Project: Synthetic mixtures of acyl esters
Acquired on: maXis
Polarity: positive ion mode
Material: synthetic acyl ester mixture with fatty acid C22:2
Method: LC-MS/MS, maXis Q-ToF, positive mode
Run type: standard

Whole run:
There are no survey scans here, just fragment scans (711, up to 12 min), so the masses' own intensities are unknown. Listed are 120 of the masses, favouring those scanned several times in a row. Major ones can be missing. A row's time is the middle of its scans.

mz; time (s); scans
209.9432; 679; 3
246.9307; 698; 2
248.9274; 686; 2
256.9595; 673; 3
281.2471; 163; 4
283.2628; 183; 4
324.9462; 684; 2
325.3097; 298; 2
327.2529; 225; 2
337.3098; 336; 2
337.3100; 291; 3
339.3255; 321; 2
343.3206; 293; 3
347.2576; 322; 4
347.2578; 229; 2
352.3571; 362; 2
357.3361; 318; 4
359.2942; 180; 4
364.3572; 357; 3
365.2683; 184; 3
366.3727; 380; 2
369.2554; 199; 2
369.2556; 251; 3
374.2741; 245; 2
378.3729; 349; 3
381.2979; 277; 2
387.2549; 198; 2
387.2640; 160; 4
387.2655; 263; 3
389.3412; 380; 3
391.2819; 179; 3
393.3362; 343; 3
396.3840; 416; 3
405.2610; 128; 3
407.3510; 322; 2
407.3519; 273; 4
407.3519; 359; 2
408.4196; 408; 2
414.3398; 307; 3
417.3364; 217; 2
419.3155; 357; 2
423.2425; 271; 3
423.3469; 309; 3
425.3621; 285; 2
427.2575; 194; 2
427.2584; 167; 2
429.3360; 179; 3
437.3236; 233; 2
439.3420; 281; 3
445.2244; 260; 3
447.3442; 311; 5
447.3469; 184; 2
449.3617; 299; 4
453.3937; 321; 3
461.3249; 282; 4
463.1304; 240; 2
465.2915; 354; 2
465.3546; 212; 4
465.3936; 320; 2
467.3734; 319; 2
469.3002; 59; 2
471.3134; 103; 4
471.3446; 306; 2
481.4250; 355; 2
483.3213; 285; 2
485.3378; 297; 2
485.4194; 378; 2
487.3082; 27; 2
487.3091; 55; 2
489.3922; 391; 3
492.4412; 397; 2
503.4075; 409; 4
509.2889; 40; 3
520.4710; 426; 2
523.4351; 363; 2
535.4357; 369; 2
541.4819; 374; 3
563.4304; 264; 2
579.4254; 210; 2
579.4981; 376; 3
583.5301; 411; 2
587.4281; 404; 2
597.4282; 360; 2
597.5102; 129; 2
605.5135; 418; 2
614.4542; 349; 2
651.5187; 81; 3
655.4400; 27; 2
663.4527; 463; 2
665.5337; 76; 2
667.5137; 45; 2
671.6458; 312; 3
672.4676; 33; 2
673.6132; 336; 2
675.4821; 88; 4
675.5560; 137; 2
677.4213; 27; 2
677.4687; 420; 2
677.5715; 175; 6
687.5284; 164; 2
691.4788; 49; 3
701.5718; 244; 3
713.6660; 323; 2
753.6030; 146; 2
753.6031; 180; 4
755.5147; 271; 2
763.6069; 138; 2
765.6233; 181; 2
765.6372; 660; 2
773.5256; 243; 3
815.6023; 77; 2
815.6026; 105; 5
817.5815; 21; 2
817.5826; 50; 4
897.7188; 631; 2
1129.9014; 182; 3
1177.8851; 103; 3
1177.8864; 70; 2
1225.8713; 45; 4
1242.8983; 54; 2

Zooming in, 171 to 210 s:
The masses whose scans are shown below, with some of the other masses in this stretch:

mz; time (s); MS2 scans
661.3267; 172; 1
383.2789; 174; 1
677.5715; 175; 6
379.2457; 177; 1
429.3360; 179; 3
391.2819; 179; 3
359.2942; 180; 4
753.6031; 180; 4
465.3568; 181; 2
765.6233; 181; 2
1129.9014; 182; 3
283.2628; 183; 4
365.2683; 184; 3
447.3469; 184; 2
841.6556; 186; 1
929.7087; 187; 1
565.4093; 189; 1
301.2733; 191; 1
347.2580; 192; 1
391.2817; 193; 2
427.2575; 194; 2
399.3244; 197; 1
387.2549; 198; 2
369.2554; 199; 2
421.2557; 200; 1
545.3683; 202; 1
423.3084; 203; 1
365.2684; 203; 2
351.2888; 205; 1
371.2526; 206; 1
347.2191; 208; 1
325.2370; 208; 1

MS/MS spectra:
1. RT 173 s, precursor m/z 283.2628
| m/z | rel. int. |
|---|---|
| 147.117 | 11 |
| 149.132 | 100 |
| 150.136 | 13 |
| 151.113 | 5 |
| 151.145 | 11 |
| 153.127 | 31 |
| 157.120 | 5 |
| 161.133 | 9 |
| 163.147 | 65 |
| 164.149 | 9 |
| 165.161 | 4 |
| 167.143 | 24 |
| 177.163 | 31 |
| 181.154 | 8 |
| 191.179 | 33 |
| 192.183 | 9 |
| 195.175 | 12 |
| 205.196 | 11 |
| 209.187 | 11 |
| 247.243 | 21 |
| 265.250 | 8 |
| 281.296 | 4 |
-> Ion formula probably C18H35O2+. This spectrum alone may not be enough to confirm it. Confidence 0.65.
Peaks: 167.143 = C11H19O+; 195.175 = C13H23O+ loss of C5H12O; 247.243 = C18H31+ loss of 2 H2O

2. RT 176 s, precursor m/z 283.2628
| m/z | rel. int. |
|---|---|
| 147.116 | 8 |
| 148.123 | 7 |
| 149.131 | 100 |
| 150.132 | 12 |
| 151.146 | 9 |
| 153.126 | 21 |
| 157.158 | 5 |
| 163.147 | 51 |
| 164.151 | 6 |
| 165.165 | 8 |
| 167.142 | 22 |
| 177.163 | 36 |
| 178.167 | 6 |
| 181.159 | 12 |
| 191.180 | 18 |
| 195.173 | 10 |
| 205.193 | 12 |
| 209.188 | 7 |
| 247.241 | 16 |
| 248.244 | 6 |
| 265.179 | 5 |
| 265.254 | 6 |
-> Ion formula probably C18H35O2+. This spectrum alone may not be enough to confirm it.

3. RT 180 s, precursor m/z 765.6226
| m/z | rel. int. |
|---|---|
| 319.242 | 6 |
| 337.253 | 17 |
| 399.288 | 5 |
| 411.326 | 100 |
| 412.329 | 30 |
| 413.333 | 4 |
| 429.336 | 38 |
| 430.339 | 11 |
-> Ion formula probably C46H85O8+. Confidence 0.51.
Peaks: 319.242 = C24H31+; 337.253 = C24H33O+; 399.288 = C26H39O3+; 411.326 = C28H43O2+

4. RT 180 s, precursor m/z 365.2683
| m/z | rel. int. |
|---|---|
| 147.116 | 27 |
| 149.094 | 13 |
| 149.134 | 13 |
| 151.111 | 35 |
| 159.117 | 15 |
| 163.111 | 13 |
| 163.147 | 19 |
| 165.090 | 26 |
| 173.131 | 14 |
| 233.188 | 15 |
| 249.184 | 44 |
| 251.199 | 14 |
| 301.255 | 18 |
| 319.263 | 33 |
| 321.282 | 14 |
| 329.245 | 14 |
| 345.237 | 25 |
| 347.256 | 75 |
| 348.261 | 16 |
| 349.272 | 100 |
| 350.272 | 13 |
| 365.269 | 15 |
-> The ion is C22H37O4+. Confidence 0.99.
Peaks: 159.117 = C12H15+; 163.111 = C11H15O+; 165.090 = C10H13O2+; 173.131 = C13H17+; 233.188 = C16H25O+; 249.184 = C16H25O2+; 251.199 = C16H27O2+; 319.263 = C21H35O2+ loss of CH2O2; 329.245 = C22H33O2+ loss of 2 H2O; 347.256 = C22H35O3+ loss of H2O; 365.269 = C22H37O4+ (precursor)

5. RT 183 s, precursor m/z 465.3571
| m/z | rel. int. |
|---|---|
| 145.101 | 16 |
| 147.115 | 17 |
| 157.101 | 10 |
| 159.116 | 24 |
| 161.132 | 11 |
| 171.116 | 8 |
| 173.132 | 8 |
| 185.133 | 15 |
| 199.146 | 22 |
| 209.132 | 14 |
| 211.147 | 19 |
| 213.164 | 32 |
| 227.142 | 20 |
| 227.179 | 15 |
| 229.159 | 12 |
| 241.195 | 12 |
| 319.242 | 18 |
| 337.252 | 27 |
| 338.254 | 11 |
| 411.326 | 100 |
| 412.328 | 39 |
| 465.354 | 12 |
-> Likely formula C28H48O5 ([M+H]+, ion C28H49O5+). Confidence 0.86. Class: Steroids and steroid derivatives.
Possible structures for C28H48O5 [M+H]+ (probability): CCCCOC(=O)CCC(C)C1CCC2C3C(O)CC4CC(O)CCC4(C)C3CC(O)C12C, p=0.19; CC(C)COC(=O)CCC(C)C1CCC2C3C(O)CC4CC(O)CCC4(C)C3CC(O)C12C, p=0.15; CC(CCC(=O)OC(C)(C)C)C1CCC2C3C(O)CC4CC(O)CCC4(C)C3CC(O)C12C, p=0.06; other, p=0.60
Peaks: 157.101 = C12H13+; 159.116 = C12H15+; 171.116 = C13H15+; 173.132 = C13H17+; 185.133 = C14H17+; 209.132 = C16H17+; 211.147 = C16H19+; 213.164 = C16H21+; 227.142 = C16H19O+; 227.179 = C17H23+; 229.159 = C16H21O+; 241.195 = C18H25+; 411.326 = C28H43O2+ loss of 3 H2O; 465.354 = C28H49O5+ (precursor)

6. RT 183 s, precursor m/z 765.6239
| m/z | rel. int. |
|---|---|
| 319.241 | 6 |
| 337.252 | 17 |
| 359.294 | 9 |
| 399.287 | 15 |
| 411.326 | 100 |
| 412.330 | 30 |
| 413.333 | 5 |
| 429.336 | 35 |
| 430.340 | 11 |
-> Ion formula probably C46H85O8+. Confidence 0.51.
Peaks: 319.241 = C24H31+; 337.252 = C24H33O+; 359.294 = C24H39O2+; 399.287 = C26H39O3+; 411.326 = C28H43O2+

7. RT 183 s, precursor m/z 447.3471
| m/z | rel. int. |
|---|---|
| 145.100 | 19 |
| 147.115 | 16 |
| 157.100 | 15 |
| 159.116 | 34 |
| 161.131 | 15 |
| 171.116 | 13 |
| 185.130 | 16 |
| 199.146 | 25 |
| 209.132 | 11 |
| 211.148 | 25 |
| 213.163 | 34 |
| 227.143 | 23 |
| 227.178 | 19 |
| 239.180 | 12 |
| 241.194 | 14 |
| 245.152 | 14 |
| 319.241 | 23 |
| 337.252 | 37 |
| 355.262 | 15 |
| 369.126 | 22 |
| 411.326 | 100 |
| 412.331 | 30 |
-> Elutes with scan 5, and together they fit one molecule, C28H48O5, as [M+H]+ there and [M+H-H2O]+ here. The ion is then C28H47O4+.
Peaks: 159.116 = C12H15+; 171.116 = C13H15+; 209.132 = C16H17+; 211.148 = C16H19+; 213.163 = C16H21+; 227.143 = C16H19O+; 241.194 = C18H25+; 411.326 = C28H43O2+ loss of 2 H2O

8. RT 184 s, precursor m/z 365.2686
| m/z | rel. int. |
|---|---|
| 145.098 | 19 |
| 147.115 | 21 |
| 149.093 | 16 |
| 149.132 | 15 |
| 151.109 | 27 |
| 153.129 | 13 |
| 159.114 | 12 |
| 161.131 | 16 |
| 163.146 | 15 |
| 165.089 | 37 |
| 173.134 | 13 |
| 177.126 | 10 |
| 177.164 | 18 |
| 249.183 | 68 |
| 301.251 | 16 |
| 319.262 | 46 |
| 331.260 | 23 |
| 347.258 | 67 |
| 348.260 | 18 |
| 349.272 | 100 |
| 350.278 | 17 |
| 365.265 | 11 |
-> Likely formula C22H36O4 ([M+H]+, ion C22H37O4+).

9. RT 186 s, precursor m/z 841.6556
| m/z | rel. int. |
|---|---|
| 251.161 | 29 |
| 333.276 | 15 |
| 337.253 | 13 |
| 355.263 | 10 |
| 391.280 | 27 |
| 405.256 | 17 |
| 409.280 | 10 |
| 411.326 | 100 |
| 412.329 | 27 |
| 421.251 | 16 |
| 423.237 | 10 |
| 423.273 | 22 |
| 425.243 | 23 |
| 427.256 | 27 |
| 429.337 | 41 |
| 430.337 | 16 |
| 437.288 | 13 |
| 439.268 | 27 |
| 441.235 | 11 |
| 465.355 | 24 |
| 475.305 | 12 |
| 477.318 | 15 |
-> Ion formula probably C52H89O8+. Confidence 0.61.
Peaks: 337.253 = C24H33O+; 355.263 = C24H35O2+; 405.256 = C31H33+; 409.280 = C20H41O8+; 411.326 = C28H43O2+; 421.251 = C31H33O+; 423.237 = C23H35O7+; 423.273 = C24H39O6+; 429.337 = C28H45O3+; 437.288 = C25H41O6+; 439.268 = C24H39O7+; 465.355 = C28H49O5+; 475.305 = C28H43O6+; 477.318 = C28H45O6+

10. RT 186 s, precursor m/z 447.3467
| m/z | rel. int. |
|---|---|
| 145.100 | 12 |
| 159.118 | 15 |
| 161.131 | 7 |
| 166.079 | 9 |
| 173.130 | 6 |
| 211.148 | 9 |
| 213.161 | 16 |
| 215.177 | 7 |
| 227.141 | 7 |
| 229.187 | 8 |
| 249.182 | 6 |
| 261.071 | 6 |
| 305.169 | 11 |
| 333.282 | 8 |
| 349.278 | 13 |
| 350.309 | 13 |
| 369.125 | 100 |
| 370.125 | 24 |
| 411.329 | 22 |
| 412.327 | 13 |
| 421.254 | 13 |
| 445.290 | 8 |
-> Elutes with scan 5, and the two masses fit one molecule, C28H48O5, as [M+H]+ there and [M+H-H2O]+ here. The ion is then C28H47O4+.

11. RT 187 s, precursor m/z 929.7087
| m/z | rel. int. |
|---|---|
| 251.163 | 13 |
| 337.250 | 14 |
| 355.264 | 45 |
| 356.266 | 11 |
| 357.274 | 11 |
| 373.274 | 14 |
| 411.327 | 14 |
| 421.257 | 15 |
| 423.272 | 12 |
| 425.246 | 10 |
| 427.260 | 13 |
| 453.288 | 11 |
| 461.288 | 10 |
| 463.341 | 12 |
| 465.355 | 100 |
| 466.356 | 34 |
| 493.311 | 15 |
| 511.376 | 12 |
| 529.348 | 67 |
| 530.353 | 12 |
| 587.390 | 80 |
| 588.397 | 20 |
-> Ion formula probably C56H97O10+. Another ion of the same compound would help confirm this.

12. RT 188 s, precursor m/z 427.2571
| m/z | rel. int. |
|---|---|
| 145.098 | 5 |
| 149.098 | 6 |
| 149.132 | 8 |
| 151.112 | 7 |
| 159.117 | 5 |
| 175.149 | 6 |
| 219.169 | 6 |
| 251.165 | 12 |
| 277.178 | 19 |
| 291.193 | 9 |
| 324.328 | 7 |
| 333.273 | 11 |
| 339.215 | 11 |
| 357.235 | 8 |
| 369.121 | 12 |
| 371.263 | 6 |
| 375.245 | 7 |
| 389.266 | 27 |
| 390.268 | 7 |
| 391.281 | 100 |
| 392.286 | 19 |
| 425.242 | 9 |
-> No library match. No confident formula. Neutral losses: HCl to 391.281. Small ions: 159.117 C12H15+.

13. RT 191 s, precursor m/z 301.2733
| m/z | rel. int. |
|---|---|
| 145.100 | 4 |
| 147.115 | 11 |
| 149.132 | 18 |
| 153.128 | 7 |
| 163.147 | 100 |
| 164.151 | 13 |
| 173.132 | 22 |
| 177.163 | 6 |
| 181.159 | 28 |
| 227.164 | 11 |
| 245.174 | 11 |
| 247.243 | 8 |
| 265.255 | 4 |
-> Likely formula C18H36O3 ([M+H]+, ion C18H37O3+). Confidence 0.90.

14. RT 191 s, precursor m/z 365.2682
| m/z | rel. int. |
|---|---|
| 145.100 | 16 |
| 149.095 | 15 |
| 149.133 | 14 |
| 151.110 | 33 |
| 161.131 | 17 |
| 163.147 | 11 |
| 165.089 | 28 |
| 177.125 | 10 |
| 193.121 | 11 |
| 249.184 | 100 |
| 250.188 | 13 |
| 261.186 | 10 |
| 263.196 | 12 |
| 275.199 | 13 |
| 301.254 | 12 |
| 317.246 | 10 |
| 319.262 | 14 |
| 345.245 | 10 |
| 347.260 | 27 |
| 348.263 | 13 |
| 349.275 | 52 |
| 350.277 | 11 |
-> Likely formula C22H36O4 ([M+H]+, ion C22H37O4+).

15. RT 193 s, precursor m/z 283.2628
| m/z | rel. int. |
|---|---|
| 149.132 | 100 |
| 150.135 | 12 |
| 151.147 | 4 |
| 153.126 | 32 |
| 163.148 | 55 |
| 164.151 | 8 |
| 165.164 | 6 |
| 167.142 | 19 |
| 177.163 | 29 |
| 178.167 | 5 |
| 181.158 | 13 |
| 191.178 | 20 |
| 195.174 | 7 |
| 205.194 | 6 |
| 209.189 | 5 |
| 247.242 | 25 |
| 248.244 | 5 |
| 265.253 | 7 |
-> Likely formula C18H34O2 ([M+H]+, ion C18H35O2+). Confidence 0.99. Class: Fatty Acyls.
Peaks: 151.147 = C11H19+; 165.164 = C12H21+; 167.142 = C11H19O+; 181.158 = C12H21O+; 195.174 = C13H23O+ loss of C5H12O; 205.194 = C15H25+; 209.189 = C14H25O+ loss of C4H10O; 247.242 = C18H31+ loss of 2 H2O; 265.253 = C18H33O+ loss of H2O

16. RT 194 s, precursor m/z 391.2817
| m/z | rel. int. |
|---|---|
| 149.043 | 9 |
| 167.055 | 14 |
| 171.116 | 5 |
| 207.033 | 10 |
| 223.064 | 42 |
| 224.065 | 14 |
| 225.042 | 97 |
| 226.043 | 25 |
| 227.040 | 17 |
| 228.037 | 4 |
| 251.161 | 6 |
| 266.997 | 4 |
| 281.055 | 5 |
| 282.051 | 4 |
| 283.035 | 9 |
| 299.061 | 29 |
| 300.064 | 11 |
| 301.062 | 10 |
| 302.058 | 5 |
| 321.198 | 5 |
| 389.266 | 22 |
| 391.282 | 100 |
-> Reads as siloxane background ion. Confidence 0.95.

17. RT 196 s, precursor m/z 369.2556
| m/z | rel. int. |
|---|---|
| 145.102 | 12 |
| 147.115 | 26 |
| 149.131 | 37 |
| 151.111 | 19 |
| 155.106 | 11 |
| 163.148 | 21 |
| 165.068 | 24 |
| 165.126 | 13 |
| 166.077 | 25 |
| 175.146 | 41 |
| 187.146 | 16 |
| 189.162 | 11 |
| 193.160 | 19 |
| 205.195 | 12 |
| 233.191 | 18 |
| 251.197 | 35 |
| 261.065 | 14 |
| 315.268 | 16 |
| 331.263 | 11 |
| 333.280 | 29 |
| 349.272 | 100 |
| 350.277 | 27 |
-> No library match. No confident formula.

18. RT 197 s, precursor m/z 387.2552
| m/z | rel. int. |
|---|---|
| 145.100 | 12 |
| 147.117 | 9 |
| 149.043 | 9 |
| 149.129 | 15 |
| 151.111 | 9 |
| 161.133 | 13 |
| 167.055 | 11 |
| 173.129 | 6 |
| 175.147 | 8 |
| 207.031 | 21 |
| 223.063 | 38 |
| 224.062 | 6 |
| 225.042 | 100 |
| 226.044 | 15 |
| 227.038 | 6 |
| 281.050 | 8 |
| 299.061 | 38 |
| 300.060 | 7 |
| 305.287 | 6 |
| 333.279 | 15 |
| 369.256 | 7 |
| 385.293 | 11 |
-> Reads as siloxane background ion. Confidence 0.95.

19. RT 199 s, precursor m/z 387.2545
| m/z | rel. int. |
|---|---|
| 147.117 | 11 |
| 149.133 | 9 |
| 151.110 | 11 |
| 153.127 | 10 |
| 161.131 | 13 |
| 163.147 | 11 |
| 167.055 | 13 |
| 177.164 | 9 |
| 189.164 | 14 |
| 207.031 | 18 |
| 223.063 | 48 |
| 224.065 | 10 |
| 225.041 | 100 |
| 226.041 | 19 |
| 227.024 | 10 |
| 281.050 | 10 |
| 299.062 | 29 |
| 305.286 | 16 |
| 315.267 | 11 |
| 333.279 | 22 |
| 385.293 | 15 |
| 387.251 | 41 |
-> Reads as siloxane background ion. Confidence 0.95.

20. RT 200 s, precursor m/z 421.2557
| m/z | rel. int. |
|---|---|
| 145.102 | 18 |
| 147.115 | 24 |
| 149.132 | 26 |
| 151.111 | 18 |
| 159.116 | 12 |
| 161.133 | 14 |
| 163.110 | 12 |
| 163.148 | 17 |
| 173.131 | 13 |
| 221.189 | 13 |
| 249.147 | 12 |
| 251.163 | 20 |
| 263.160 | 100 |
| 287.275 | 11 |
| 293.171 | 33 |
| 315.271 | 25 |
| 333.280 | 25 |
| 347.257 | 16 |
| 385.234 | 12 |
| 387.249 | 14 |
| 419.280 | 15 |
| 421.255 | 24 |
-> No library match. Ranked ion formulas (unconfirmed): C22H38NaO6+ 0.11. Neutral losses: 2 H2O to 385.234.

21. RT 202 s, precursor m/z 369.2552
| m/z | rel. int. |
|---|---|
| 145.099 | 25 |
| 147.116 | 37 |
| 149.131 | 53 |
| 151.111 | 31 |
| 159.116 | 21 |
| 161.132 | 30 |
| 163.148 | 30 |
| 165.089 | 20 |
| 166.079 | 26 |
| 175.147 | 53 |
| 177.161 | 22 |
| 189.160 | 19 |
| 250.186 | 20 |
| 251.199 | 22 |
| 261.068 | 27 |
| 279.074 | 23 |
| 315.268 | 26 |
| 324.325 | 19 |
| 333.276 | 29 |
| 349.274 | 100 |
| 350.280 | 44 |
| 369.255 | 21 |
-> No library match. No confident formula.

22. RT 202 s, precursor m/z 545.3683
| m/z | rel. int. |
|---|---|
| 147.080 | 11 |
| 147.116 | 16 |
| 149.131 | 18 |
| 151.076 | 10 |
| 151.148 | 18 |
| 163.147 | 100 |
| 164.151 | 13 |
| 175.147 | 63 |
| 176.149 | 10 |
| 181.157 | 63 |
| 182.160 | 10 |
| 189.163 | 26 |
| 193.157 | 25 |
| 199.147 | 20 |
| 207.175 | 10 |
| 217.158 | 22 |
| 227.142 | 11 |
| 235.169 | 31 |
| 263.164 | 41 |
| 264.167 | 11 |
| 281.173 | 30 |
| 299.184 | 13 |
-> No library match. No confident formula. Small ions: 151.148 C11H19+, 151.076 C9H11O2+.

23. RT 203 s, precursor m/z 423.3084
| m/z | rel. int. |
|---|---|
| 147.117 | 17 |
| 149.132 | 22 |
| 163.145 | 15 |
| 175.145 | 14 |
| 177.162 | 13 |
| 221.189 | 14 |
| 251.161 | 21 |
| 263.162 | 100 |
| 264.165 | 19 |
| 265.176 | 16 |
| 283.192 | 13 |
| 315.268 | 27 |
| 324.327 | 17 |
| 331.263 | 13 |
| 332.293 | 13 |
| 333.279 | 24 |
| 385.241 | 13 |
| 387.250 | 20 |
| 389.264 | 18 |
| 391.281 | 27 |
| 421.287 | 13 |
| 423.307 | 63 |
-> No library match. No confident formula. Neutral losses: CH4O to 391.281.

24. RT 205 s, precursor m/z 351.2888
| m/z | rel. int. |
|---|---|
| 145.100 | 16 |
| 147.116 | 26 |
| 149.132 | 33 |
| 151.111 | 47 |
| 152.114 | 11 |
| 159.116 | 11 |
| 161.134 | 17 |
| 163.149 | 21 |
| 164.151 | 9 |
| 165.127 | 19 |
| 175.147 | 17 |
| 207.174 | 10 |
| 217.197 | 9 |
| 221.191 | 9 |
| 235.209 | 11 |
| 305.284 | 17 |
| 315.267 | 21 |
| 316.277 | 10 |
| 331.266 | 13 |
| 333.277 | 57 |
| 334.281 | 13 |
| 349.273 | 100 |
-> The ion is C22H39O3+. Confidence 1.00.
Peaks: 159.116 = C12H15+; 165.127 = C11H17O+; 207.174 = C14H23O+; 305.284 = C21H37O+ loss of CH2O2; 315.267 = C22H35O+ loss of 2 H2O; 316.277 = C22H36O+•

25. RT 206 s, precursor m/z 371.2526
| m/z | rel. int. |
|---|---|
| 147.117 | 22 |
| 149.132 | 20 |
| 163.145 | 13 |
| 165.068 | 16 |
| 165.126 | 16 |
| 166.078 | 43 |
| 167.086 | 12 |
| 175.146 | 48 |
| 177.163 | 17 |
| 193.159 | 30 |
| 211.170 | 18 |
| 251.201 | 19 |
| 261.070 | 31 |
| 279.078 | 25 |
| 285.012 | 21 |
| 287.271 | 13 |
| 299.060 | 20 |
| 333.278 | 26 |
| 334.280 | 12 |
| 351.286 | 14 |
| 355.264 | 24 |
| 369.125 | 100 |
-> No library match. No confident formula. Small ions: 167.086 C13H11+.

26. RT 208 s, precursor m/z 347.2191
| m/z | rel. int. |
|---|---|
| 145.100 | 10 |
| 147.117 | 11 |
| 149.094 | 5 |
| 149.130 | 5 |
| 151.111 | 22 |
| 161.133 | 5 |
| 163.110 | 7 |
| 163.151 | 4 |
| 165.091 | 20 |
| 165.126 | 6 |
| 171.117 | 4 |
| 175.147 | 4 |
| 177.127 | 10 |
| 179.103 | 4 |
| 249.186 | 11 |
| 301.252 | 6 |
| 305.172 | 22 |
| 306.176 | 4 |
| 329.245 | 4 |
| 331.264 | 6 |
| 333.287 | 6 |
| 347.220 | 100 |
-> Ion formula probably C19H32NaO4+. Confidence 0.68.
Possible structures for C19H32O4 [M+Na]+ (probability): Protolichesterinic acid, C=C1C(=O)OC(CCCCCCCCCCCCC)C1C(=O)O, p=0.35; other, p=0.65
Peaks: 149.094 = C8H14NaO+; 165.091 = C10H13O2+; 165.126 = C11H17O+; 171.117 = C13H15+; 177.127 = C12H17O+; 179.103 = C9H16NaO2+; 305.172 = C16H26NaO4+ loss of C3H6; 347.220 = C19H32NaO4+ (precursor)

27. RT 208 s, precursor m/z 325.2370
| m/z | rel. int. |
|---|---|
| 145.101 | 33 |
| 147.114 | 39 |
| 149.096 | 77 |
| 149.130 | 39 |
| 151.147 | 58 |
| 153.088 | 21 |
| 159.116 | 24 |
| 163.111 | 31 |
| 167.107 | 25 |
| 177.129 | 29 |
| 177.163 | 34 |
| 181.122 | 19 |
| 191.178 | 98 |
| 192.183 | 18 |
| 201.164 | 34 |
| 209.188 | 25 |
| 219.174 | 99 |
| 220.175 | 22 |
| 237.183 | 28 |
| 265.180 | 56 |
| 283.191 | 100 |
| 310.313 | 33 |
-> Ion formula probably C19H33O4+. Confidence 0.83.
Peaks: 149.096 = C10H13O+; 151.147 = C11H19+; 159.116 = C12H15+; 163.111 = C11H15O+; 167.107 = C10H15O2+; 181.122 = C11H17O2+; 191.178 = C14H23+; 219.174 = C15H23O+; 265.180 = C16H25O3+ loss of C3H8O; 283.191 = C16H27O4+ loss of C3H6

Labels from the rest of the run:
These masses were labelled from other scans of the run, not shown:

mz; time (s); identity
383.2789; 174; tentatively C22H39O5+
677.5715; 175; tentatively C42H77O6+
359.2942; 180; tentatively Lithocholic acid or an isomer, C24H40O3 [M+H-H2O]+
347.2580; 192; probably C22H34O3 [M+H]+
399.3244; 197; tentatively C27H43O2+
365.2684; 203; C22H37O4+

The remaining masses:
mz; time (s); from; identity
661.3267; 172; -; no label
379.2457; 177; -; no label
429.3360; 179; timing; probably [M+H-2H2O]+ of the molecule that gives 465.3568 (C28H48O5)
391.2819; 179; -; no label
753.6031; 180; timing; probably [2M+H]+ of the molecule that gives 359.2942 (tentatively Lithocholic acid or an isomer)
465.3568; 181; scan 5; probably C28H48O5 [M+H]+
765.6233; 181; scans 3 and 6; tentatively C46H85O8+
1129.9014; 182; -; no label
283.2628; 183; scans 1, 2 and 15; probably C18H34O2 [M+H]+
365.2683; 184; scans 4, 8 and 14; probably C22H36O4 [M+H]+
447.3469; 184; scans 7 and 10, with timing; probably [M+H-H2O]+ of the molecule that gives 465.3568 (C28H48O5)
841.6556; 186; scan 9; tentatively C52H89O8+
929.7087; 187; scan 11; tentatively C56H97O10+
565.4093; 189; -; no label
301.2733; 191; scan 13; probably C18H36O3 [M+H]+
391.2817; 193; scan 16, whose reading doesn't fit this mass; no label
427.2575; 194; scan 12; no label
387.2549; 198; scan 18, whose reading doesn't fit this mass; no label
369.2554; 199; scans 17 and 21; no label
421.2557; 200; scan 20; no label
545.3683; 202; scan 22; no label
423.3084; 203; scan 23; no label
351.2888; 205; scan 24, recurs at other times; C22H39O3+ (perhaps background, or a peak's tail)
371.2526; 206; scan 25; no label
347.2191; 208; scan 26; tentatively C19H32NaO4+
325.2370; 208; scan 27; tentatively C19H33O4+

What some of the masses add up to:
- At 180 s, 2 masses probably come from one molecule, tentatively Lithocholic acid or an isomer (C24H40O3): 359.2942 [M+H-H2O]+ and 753.6031 [2M+H]+.
- At 181 s, 3 masses probably come from one molecule, C28H48O5: 465.3568 [M+H]+, 447.3469 [M+H-H2O]+ and 429.3360 [M+H-2H2O]+.